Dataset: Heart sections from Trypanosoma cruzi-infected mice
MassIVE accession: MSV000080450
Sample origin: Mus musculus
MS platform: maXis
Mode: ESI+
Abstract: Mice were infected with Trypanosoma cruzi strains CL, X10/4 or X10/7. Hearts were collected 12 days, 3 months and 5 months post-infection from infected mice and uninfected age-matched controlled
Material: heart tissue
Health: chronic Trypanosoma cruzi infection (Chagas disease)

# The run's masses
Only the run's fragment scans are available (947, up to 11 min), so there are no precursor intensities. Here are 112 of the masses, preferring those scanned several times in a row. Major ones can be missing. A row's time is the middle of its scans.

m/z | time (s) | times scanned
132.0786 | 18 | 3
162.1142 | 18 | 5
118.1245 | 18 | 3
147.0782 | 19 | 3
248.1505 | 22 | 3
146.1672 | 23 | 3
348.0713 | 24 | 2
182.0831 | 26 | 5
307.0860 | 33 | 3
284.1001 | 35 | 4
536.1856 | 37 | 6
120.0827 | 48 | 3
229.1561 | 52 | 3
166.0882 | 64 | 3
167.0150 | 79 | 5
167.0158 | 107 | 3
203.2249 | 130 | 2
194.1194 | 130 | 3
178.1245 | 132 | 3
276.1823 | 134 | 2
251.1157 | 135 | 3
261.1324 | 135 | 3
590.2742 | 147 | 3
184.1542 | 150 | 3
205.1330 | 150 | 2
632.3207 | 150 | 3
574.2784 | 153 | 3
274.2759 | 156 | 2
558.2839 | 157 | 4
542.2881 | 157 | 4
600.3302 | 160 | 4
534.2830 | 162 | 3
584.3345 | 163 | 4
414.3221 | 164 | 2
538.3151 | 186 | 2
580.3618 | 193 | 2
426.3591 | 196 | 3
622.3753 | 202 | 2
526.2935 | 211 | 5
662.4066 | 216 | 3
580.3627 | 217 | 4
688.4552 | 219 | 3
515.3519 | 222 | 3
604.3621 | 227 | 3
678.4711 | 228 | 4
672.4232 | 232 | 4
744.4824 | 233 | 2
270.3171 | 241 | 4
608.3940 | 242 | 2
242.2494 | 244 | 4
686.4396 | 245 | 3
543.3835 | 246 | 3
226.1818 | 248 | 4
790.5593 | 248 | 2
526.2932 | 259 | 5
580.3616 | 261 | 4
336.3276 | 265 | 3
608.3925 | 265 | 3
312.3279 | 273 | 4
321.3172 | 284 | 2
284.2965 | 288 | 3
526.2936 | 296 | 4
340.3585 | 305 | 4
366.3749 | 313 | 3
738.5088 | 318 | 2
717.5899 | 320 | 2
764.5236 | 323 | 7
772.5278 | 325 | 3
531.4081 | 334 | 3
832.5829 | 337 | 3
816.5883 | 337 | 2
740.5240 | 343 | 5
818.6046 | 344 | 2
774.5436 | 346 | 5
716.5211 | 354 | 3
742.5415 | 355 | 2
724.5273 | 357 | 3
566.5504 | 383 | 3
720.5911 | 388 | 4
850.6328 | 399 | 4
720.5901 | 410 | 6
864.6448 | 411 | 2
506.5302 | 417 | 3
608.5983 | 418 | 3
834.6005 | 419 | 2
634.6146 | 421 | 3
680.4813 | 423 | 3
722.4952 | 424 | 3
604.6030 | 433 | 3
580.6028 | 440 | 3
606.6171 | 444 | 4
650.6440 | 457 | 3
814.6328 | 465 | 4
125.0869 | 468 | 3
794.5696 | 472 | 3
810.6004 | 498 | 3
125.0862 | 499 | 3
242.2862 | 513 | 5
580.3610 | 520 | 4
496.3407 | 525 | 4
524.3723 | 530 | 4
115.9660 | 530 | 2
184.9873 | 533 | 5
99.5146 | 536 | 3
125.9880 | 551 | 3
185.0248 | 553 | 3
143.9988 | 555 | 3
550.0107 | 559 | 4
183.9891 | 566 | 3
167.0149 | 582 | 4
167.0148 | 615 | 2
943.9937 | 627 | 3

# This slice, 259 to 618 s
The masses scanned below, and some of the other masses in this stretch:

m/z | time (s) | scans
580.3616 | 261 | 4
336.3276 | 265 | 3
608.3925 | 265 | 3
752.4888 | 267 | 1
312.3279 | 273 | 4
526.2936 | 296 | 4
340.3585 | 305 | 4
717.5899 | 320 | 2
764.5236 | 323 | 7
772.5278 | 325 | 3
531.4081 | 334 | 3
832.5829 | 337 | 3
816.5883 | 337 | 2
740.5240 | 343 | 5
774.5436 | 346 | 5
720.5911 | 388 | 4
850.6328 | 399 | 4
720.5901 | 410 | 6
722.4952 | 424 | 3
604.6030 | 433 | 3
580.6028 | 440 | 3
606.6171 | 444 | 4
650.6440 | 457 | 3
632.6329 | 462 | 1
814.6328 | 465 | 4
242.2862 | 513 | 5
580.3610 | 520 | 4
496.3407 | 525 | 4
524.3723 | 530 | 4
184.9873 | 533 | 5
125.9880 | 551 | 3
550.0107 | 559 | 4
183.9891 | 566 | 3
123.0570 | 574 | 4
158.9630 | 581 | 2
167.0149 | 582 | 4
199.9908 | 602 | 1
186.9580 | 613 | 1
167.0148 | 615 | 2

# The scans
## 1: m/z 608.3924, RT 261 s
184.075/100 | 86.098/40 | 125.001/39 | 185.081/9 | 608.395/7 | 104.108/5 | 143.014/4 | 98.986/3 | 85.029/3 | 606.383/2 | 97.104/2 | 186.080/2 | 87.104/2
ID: Ion formula C30H59NO9P+; adduct and structure open. Class: Glycerophospholipids. A better scan would help confirm this.

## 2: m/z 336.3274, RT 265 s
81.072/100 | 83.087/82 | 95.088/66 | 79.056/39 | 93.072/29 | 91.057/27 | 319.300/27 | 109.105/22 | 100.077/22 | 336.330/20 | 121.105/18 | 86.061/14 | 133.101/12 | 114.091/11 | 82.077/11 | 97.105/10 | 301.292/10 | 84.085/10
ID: Ion formula C22H42NO+; adduct and structure open. A better scan would help confirm this. Much of the strong signal is not assigned to this ion.

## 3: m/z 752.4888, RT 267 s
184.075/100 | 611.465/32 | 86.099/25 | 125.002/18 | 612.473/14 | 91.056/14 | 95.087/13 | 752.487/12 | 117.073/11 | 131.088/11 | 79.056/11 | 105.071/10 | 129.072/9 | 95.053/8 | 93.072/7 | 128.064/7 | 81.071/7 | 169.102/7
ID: Low-mass fragments fit 169.102 C13H13+, 95.087 C7H11+. No formula scored well. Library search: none.

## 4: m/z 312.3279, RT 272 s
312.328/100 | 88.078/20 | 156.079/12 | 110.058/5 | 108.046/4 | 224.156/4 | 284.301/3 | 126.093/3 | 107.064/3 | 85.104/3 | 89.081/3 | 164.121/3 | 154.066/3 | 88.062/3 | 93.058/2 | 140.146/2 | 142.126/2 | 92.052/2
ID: Ion formula probably C20H42NO+. A better scan would help confirm this.

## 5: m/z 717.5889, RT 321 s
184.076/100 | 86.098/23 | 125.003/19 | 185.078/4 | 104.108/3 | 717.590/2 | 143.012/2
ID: Lipid SM 35:1;O2 (C40H81N2O6P, [M+H]+), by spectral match. Compound class: sphingomyelin.

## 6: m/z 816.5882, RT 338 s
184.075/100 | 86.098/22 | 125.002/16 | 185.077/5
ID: [M+H]+ of PC O-40:8, C48H82NO7P (rule-based lipid annotation).

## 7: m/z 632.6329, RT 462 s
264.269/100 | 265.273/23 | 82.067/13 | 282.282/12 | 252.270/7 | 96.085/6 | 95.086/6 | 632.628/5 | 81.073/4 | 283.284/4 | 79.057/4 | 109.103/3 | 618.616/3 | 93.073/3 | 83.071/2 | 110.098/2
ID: Fragments are those of a ceramide. Mass fits Cer 18:1;O2/24:0, C42H83NO3, as [M+H-H2O]+.
Fragment ions:
95.086 C7H11+
264.269 C18H34N+
632.628 precursor

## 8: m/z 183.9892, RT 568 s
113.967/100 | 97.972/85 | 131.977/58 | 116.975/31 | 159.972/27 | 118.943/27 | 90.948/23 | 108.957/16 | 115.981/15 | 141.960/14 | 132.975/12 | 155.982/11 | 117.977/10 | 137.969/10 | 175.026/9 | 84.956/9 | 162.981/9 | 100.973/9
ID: Reads as inorganic or metal-containing ion.

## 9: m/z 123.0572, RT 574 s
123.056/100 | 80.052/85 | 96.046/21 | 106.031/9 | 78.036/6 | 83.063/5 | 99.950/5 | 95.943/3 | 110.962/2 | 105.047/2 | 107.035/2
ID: Precursor loses NH3 to 106.031, HCN to 96.046, HNCO to 80.052. No formula scored well. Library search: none.

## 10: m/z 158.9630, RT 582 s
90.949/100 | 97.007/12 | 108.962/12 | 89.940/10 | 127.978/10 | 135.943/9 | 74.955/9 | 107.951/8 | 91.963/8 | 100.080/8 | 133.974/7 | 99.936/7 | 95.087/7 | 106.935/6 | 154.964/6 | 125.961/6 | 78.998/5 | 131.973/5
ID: Reads as salt cluster ion.

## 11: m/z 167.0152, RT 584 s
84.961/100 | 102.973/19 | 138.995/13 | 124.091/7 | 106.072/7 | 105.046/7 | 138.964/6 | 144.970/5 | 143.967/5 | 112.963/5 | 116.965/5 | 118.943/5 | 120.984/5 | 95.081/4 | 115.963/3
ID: Reads as inorganic or metal-containing ion.

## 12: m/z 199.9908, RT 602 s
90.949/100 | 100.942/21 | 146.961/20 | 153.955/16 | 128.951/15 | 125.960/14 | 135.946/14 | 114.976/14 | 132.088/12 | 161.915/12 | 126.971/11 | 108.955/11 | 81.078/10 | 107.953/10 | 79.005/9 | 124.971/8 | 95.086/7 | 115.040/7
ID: Reads as inorganic or metal-containing ion. A better scan would help confirm this.

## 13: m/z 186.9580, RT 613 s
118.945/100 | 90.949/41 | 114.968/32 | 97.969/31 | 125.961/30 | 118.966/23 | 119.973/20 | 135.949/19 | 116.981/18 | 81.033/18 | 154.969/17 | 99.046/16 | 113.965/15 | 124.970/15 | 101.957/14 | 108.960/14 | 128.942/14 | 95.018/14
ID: Reads as inorganic or metal-containing ion.

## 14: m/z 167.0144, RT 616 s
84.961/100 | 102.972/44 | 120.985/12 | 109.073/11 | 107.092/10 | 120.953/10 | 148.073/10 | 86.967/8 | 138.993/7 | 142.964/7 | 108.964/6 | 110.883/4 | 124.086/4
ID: Reads as inorganic or metal-containing ion.

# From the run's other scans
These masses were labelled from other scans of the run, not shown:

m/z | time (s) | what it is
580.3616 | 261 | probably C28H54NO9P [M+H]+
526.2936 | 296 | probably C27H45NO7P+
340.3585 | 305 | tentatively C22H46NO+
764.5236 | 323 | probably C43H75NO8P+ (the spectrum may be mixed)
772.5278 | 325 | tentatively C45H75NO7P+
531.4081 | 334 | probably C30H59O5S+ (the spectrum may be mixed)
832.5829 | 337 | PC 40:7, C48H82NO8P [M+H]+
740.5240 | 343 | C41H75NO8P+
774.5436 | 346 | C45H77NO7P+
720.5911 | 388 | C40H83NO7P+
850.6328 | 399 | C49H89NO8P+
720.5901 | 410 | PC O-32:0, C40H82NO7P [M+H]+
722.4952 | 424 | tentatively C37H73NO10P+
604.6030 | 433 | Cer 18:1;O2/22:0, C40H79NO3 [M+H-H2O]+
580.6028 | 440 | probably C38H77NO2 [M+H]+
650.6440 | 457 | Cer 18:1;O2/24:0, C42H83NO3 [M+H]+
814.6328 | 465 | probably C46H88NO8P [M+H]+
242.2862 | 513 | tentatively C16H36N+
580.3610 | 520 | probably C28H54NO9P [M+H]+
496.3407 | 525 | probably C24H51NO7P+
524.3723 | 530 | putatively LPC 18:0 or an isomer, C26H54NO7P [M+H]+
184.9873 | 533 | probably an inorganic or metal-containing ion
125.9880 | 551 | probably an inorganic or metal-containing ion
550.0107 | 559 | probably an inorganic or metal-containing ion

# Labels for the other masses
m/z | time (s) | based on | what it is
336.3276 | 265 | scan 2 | probably C22H42NO+ (the spectrum may be mixed)
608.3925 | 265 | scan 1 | probably C30H59NO9P+
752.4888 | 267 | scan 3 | unknown
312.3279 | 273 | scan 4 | tentatively C20H42NO+
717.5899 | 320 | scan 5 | putatively SM 35:1;O2, C40H81N2O6P [M+H]+
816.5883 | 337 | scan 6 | PC O-40:8, C48H82NO7P [M+H]+
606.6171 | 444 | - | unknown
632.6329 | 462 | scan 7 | Cer 18:1;O2/24:0, C42H83NO3 [M+H-H2O]+
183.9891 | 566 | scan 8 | probably an inorganic or metal-containing ion
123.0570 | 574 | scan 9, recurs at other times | unknown (perhaps background, or a peak's tail)
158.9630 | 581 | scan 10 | probably a salt cluster ion
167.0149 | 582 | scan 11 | probably an inorganic or metal-containing ion
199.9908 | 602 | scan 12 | probably an inorganic or metal-containing ion
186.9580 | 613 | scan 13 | probably an inorganic or metal-containing ion
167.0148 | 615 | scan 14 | probably an inorganic or metal-containing ion